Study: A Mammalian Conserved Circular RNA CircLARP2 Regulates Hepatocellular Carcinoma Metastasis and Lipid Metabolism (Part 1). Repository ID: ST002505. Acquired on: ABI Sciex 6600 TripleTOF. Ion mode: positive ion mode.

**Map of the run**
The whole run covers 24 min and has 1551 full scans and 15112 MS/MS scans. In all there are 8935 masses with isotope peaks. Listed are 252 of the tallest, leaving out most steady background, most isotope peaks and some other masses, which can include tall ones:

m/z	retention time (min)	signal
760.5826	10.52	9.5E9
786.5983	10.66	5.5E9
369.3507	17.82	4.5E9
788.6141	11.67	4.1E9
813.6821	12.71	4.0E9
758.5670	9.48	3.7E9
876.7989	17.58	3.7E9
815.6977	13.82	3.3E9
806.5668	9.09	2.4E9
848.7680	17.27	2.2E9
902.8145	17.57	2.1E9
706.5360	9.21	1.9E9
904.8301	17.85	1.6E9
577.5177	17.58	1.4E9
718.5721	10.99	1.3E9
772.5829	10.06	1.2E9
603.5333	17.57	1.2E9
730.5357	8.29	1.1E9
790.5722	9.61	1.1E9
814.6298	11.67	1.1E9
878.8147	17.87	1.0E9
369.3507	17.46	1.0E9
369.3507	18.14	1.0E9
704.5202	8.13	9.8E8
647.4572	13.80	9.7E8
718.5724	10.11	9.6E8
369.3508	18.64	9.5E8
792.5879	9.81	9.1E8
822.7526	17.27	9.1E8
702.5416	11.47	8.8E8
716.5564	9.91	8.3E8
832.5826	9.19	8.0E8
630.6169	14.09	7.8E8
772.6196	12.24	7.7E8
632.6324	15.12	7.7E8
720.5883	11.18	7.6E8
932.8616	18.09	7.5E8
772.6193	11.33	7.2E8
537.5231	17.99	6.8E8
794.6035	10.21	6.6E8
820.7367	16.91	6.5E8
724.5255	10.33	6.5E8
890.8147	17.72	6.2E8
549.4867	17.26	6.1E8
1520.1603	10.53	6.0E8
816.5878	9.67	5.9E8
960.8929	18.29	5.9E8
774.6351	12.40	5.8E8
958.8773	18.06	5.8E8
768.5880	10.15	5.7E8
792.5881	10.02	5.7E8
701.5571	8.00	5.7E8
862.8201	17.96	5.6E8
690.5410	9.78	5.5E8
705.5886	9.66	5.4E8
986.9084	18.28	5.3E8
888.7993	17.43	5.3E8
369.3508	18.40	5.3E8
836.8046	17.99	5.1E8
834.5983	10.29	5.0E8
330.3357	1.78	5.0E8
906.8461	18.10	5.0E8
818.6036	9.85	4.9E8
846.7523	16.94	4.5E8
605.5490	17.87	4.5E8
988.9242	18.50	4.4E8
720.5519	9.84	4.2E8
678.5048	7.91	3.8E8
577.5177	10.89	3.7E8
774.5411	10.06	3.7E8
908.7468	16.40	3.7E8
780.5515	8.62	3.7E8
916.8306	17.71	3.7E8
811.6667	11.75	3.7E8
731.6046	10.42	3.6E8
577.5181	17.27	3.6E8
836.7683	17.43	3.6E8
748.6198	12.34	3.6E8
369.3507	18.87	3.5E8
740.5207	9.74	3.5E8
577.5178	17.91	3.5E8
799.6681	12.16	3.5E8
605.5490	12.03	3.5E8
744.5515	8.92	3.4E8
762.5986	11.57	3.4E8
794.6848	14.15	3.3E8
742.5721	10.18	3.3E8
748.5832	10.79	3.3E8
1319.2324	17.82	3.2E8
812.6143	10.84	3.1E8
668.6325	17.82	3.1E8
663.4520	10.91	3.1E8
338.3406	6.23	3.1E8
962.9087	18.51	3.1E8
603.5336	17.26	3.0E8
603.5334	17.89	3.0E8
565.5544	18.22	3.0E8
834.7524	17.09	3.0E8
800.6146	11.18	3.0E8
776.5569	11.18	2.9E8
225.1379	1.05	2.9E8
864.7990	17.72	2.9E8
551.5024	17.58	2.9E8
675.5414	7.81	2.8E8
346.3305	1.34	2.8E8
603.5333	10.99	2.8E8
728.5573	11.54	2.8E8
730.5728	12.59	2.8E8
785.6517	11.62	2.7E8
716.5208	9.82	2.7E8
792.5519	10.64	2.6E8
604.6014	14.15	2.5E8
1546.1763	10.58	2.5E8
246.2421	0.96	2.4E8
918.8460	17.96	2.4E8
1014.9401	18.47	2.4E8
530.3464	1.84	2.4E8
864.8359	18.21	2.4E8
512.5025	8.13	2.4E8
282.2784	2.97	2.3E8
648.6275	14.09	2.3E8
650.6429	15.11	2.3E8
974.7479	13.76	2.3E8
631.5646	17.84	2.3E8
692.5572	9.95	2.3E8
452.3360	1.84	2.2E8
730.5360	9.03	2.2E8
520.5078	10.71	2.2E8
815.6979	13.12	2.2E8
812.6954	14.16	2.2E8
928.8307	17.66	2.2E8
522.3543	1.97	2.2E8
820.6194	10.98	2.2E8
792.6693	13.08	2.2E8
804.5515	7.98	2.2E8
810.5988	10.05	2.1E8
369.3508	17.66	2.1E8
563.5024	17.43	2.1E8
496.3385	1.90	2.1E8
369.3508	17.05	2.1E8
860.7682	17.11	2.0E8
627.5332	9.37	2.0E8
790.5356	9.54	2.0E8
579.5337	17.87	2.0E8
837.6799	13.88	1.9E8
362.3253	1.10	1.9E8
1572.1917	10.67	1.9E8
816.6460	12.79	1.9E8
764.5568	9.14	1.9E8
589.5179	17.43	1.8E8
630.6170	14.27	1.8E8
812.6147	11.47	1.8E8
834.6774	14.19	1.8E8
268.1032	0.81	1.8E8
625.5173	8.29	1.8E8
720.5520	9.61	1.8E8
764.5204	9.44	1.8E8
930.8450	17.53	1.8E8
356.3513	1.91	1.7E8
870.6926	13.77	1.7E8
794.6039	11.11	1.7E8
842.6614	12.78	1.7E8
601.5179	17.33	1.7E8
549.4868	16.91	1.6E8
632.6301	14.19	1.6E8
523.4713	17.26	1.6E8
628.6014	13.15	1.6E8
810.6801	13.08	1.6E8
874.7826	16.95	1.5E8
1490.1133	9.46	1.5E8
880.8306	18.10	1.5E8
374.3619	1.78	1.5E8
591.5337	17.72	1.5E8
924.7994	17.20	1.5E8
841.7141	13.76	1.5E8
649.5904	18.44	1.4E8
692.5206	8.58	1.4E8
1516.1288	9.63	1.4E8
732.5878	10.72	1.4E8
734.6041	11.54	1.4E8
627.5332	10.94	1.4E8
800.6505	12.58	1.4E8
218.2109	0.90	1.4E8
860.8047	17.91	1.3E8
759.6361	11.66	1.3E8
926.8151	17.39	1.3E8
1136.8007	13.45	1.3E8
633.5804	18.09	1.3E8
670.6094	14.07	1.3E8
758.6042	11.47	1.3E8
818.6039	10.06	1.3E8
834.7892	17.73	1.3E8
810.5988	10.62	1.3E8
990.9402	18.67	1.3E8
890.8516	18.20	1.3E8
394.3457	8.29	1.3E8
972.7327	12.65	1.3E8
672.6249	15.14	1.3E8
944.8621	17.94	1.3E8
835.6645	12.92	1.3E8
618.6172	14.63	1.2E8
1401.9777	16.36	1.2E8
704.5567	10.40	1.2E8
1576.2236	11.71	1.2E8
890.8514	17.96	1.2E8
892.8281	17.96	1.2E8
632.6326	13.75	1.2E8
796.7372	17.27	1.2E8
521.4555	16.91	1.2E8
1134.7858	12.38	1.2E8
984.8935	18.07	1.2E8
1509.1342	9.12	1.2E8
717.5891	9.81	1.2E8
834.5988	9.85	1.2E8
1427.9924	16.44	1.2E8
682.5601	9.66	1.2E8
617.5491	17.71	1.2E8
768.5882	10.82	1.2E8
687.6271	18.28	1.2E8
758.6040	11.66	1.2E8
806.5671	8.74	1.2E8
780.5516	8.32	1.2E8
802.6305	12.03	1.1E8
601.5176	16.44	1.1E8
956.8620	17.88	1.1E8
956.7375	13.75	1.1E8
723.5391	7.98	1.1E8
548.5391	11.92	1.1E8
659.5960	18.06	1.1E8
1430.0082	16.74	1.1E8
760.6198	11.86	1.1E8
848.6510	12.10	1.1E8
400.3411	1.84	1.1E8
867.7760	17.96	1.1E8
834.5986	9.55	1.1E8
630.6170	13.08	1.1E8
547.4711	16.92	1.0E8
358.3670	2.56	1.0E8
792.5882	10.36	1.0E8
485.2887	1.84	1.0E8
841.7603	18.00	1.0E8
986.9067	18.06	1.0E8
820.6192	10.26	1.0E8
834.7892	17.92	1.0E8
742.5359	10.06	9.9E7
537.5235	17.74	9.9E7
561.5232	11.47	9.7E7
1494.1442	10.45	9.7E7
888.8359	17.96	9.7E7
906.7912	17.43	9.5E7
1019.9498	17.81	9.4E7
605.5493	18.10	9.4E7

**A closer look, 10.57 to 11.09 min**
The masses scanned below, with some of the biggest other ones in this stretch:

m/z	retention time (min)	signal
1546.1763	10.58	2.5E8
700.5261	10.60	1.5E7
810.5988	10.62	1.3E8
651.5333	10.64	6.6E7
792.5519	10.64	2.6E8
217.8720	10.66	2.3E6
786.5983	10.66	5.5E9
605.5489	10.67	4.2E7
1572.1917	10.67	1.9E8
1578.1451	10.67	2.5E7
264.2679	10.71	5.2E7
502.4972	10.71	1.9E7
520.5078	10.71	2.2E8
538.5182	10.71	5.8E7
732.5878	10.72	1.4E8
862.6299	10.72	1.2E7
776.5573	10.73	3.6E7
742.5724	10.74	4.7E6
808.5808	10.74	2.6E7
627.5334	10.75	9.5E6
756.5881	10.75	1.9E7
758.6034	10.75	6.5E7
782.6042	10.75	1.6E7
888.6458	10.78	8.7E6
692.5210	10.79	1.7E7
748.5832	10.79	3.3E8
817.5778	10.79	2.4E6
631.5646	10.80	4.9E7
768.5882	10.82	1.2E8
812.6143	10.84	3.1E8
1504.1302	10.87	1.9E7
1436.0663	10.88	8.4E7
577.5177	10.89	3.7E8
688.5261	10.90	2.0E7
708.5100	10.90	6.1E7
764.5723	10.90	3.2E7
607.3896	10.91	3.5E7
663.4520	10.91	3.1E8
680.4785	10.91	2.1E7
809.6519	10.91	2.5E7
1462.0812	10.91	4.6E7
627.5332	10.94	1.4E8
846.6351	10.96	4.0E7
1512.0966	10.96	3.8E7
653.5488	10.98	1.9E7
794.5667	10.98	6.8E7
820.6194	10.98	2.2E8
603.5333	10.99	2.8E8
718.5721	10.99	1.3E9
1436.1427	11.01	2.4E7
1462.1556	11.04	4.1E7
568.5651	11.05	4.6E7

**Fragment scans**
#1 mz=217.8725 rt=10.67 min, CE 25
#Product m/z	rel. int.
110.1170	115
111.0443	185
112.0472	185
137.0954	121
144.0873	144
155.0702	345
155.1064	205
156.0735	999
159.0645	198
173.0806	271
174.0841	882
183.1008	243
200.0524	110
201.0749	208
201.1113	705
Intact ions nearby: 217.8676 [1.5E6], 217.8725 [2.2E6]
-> Unknown.

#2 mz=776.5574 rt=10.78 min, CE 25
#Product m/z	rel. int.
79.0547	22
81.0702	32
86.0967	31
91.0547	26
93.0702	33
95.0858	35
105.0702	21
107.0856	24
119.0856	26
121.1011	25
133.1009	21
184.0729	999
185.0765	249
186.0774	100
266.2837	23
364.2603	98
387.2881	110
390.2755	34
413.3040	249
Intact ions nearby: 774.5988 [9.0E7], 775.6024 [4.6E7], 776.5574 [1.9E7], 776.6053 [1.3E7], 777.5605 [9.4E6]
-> Composition C45H79NO7P+; not identified further. Likely class: Glycerophospholipids.
Peak assignments: 184.0729: C5H15NO4P+; 364.2603: C18H39NO4P+

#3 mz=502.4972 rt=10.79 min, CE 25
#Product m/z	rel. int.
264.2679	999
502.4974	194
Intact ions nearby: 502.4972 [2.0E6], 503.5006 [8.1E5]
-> Best ion formula, uncertain: C34H64NO+.
Peak assignments: 264.2679: C18H34N+; 502.4974: C34H64NO+ precursor

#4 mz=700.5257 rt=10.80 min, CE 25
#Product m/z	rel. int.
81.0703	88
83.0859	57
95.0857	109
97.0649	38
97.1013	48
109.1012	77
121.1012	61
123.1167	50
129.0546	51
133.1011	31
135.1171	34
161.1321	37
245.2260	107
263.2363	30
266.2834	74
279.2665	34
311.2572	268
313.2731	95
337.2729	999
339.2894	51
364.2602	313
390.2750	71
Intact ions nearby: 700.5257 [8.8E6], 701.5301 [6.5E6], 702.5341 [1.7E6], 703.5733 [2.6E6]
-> [M+H]+ of C39H74NO7P. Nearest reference: PE O-34:3; the fit is partial. Only the total of carbons and double bonds is known. Compound class: ether phosphatidylethanolamine.
Peak assignments: 95.0857: C7H11+; 97.1013: C7H13+; 109.1012: C8H13+; 121.1012: C9H13+; 123.1167: C9H15+; 133.1011: C10H13+; 135.1171: C10H15+; 161.1321: C12H17+; 245.2260: C18H29+; 263.2363: C18H31O+; 313.2731: C19H37O3+; 337.2729: C21H37O3+; 339.2894: C21H39O3+; 364.2602: C18H39NO4P+

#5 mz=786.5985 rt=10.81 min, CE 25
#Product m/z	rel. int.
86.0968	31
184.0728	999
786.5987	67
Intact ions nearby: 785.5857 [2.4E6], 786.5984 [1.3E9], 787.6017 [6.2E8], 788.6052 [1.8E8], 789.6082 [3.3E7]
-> Composition C44H85NO8P+; not identified further. Likely class: Glycerophospholipids.
Peak assignments: 184.0728: C5H15NO4P+; 786.5987: C44H85NO8P+ precursor

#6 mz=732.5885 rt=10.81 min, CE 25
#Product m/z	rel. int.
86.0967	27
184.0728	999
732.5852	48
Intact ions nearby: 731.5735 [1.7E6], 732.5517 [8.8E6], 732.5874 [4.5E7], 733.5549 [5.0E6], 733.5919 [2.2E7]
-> Likely formula C41H82NO7P ([M+H]+, ion C41H83NO7P+).
Peak assignments: 184.0728: C5H15NO4P+; 732.5852: C41H83NO7P+ precursor

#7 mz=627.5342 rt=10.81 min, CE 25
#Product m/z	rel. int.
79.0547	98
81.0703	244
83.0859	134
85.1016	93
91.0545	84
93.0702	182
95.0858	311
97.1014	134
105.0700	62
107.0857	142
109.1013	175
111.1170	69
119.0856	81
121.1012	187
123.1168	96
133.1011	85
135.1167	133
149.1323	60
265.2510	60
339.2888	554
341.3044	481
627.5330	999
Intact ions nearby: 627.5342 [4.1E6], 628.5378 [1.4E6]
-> Likely formula C41H72O5 ([M+H-H2O]+, ion C41H71O4+).
Peak assignments: 79.0547: C6H7+; 81.0703: C6H9+; 83.0859: C6H11+; 85.1016: C6H13+; 91.0545: C7H7+; 93.0702: C7H9+; 95.0858: C7H11+; 97.1014: C7H13+; 105.0700: C8H9+; 107.0857: C8H11+; 109.1013: C8H13+; 111.1170: C8H15+; 119.0856: C9H11+; 121.1012: C9H13+; 123.1168: C9H15+; 133.1011: C10H13+; 135.1167: C10H15+; 149.1323: C11H17+; 339.2888: C21H39O3+; 341.3044: C21H41O3+; 627.5330: C41H71O4+ precursor

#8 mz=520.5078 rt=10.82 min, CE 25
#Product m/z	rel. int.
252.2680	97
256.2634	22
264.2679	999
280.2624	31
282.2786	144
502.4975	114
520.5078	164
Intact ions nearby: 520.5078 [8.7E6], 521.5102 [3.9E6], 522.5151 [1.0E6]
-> The fragments point to ceramide: Cer 18:1;O2/16:0, C34H67NO3, [M+H-H2O]+.
Peak assignments: 252.2680: C17H34N+; 264.2679: C18H34N+; 282.2786: C18H36NO+; 502.4975: C34H64NO+ loss of H2O; 520.5078: C34H66NO2+ precursor

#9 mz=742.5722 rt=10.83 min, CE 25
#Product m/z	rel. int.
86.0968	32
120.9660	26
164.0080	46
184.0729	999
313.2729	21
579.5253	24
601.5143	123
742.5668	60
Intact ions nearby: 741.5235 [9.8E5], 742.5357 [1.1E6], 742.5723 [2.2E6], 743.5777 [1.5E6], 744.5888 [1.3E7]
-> Lipid: PC O-34:3 (C42H80NO7P, [M+H]+).
Peak assignments: 184.0729: C5H15NO4P+; 742.5668: C42H81NO7P+ precursor

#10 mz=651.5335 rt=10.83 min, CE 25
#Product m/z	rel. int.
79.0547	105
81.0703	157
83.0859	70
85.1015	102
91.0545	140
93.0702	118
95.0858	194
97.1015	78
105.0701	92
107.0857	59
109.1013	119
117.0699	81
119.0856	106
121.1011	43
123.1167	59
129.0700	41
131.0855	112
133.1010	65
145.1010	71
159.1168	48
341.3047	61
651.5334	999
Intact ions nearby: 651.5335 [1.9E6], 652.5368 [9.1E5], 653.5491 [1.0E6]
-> Likely formula C43H72O5 ([M+H-H2O]+, ion C43H71O4+).
Peak assignments: 79.0547: C6H7+; 81.0703: C6H9+; 83.0859: C6H11+; 85.1015: C6H13+; 91.0545: C7H7+; 93.0702: C7H9+; 95.0858: C7H11+; 97.1015: C7H13+; 105.0701: C8H9+; 107.0857: C8H11+; 109.1013: C8H13+; 117.0699: C9H9+; 119.0856: C9H11+; 121.1011: C9H13+; 123.1167: C9H15+; 129.0700: C10H9+; 131.0855: C10H11+; 133.1010: C10H13+; 145.1010: C11H13+; 159.1168: C12H15+; 341.3047: C21H41O3+; 651.5334: C43H71O4+ precursor

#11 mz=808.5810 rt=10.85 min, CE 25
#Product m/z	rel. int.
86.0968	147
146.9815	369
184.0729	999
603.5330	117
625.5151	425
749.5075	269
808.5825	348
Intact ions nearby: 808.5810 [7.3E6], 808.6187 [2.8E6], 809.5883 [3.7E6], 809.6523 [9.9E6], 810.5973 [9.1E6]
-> Best ion formula, uncertain: C44H84NNaO8P+. Likely class: Glycerophospholipids. A better scan would help confirm this.
Peak assignments: 86.0968: C5H12N+; 146.9815: C2H5NaO4P+; 603.5330: C37H72NaO4+; 749.5075: C41H75NaO8P+ loss of C3H9N; 808.5825: C44H84NNaO8P+ precursor

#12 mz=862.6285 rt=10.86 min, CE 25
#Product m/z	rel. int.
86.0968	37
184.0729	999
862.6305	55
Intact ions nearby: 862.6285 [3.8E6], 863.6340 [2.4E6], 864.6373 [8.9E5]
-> Likely formula C50H88NO8P ([M+H]+, ion C50H89NO8P+). Likely class: Glycerophospholipids.
Peak assignments: 184.0729: C5H15NO4P+; 862.6305: C50H89NO8P+ precursor

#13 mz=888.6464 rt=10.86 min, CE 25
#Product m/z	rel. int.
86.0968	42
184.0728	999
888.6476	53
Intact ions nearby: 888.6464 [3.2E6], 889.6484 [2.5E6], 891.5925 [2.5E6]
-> Lipid PC 44:7 (C52H90NO8P, [M+H]+); chains and positions are not fixed.
Peak assignments: 86.0968: C5H12N+; 184.0728: C5H15NO4P+; 888.6476: C52H91NO8P+ precursor

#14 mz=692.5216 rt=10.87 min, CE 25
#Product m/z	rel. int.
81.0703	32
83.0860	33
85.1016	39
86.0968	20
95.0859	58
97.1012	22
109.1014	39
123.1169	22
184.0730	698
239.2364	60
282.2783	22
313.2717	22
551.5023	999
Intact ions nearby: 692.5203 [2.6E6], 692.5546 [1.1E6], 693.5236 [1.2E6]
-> Composition C37H75NO8P+; not identified further. Likely class: Glycerophospholipids.
Peak assignments: 95.0859: C7H11+; 184.0730: C5H15NO4P+; 239.2364: C16H31O+; 551.5023: C35H67O4+ loss of C2H8NO4P

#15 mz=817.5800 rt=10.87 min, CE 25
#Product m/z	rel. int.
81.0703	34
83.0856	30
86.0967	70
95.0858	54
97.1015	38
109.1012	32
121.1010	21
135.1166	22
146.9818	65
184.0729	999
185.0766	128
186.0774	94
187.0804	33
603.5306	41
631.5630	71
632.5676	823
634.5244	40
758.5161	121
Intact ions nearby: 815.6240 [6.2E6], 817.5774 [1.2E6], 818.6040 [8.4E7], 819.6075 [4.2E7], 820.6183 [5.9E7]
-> Small ions: 95.0858 C7H11+, 86.0967 C5H12N+.

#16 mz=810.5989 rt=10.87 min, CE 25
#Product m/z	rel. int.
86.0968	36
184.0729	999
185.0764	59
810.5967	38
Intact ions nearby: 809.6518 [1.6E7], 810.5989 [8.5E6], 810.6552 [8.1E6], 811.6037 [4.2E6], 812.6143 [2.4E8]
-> Likely formula C46H84NO8P ([M+H]+, ion C46H85NO8P+). Likely class: Glycerophospholipids.
Peak assignments: 184.0729: C5H15NO4P+; 810.5967: C46H85NO8P+ precursor

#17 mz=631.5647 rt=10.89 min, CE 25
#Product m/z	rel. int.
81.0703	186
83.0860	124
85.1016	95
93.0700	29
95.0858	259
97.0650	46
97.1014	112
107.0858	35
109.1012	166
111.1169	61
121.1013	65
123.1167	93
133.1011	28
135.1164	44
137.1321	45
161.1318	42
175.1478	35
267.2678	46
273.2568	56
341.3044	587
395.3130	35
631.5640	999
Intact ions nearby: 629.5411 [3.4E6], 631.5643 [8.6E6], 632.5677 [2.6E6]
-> Likely formula C41H76O5 ([M+H-H2O]+, ion C41H75O4+). Likely class: Glycerolipids.
Peak assignments: 81.0703: C6H9+; 83.0860: C6H11+; 85.1016: C6H13+; 93.0700: C7H9+; 95.0858: C7H11+; 97.0650: C6H9O+; 97.1014: C7H13+; 107.0858: C8H11+; 109.1012: C8H13+; 111.1169: C8H15+; 121.1013: C9H13+; 123.1167: C9H15+; 133.1011: C10H13+; 135.1164: C10H15+; 137.1321: C10H17+; 161.1318: C12H17+; 175.1478: C13H19+; 267.2678: C18H35O+; 341.3044: C21H41O3+; 631.5640: C41H75O4+ precursor

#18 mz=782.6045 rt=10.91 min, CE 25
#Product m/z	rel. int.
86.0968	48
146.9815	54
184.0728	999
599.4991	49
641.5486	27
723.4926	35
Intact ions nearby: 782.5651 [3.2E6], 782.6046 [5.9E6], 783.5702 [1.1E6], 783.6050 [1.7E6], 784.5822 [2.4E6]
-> Best ion formula, uncertain: C45H85NO7P+.
Peak assignments: 86.0968: C5H12N+; 184.0728: C5H15NO4P+

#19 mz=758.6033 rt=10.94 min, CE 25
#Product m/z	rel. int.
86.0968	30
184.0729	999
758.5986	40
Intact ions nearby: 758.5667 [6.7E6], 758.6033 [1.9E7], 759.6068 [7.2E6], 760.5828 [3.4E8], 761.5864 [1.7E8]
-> Best ion formula, uncertain: C43H85NO7P+.
Peak assignments: 184.0729: C5H15NO4P+; 758.5986: C43H85NO7P+ precursor

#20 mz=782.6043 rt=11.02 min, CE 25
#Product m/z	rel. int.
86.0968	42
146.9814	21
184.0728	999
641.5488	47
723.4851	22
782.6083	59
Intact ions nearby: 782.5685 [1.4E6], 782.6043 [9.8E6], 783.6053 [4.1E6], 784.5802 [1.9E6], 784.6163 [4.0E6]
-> Best ion formula, uncertain: C45H85NO7P+.
Peak assignments: 86.0968: C5H12N+; 184.0728: C5H15NO4P+; 641.5488: C42H73O4+; 782.6083: C45H85NO7P+ precursor

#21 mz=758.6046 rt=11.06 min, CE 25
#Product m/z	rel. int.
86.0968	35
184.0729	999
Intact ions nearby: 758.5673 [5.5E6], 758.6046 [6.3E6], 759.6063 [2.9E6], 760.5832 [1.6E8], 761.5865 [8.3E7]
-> Likely formula C43H84NO7P ([M+H]+, ion C43H85NO7P+).
Peak assignments: 184.0729: C5H15NO4P+

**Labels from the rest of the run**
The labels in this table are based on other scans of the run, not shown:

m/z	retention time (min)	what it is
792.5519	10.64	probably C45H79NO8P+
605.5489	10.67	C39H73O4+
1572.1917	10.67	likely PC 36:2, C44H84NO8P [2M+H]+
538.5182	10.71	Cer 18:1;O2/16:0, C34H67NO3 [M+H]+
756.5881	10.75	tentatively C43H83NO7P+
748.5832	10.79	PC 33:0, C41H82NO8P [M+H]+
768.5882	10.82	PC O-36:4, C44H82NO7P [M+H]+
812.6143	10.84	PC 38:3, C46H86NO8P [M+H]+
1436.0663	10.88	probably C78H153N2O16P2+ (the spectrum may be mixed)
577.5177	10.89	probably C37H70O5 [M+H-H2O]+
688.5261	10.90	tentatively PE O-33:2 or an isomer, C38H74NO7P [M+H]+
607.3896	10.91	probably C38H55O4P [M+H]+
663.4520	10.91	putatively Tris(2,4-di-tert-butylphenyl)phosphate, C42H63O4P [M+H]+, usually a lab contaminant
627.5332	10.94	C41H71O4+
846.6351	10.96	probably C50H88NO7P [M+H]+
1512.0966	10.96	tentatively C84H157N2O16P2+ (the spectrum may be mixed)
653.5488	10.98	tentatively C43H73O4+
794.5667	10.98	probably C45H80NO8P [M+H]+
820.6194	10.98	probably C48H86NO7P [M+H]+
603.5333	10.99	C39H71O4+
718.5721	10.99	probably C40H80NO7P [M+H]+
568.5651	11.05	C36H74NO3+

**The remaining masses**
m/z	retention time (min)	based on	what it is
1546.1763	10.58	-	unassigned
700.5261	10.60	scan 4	tentatively PE O-34:3 or an isomer, C39H74NO7P [M+H]+
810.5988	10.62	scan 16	probably C46H84NO8P [M+H]+
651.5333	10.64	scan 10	probably C43H72O5 [M+H-H2O]+
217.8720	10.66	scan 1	unassigned
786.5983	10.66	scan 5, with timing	probably [M+H]+ of the molecule that gives 1572.1917 (likely PC 36:2)
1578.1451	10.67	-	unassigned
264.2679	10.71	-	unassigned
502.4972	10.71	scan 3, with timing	probably [M+H-2H2O]+ of the molecule that gives 538.5182 (Cer 18:1;O2/16:0)
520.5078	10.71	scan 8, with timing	probably [M+H-H2O]+ of the molecule that gives 538.5182 (Cer 18:1;O2/16:0)
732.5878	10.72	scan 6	probably C41H82NO7P [M+H]+
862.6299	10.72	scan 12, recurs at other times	probably C50H88NO8P [M+H]+ (perhaps background, or a peak's tail)
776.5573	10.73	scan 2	C45H79NO7P+
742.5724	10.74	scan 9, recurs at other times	PC O-34:3, C42H80NO7P [M+H]+ (perhaps background, or a peak's tail)
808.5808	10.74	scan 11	tentatively C44H84NNaO8P+
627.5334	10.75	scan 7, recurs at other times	probably C41H72O5 [M+H-H2O]+ (perhaps background, or a peak's tail)
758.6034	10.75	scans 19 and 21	probably C43H84NO7P [M+H]+
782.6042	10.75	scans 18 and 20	tentatively C45H85NO7P+
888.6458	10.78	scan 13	PC 44:7, C52H90NO8P [M+H]+
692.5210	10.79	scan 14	C37H75NO8P+
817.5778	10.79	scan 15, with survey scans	probably an isotope peak of 816.5745
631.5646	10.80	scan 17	probably C41H76O5 [M+H-H2O]+
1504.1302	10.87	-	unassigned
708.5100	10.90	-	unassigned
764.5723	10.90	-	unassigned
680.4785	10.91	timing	probably [M+NH4]+ of the molecule that gives 663.4520 (putatively Tris(2,4-di-tert-butylphenyl)phosphate), usually a lab contaminant
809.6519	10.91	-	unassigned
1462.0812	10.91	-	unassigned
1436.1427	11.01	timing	probably [2M+H]+ of the molecule that gives 718.5721 (C40H80NO7P)
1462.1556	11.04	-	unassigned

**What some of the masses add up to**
- At 10.67 min, 2 masses probably come from one molecule, likely PC 36:2 (C44H84NO8P): 1572.1917 [2M+H]+ and 786.5983 [M+H]+.
- At 10.71 min, 3 masses probably come from one molecule, Cer 18:1;O2/16:0 (C34H67NO3): 538.5182 [M+H]+, 520.5078 [M+H-H2O]+ and 502.4972 [M+H-2H2O]+.
- At 10.91 min, 2 masses probably come from one molecule, putatively Tris(2,4-di-tert-butylphenyl)phosphate (C42H63O4P), usually a lab contaminant: 663.4520 [M+H]+ and 680.4785 [M+NH4]+.
- At 10.99 min, 2 masses probably come from one molecule, C40H80NO7P: 718.5721 [M+H]+ and 1436.1427 [2M+H]+.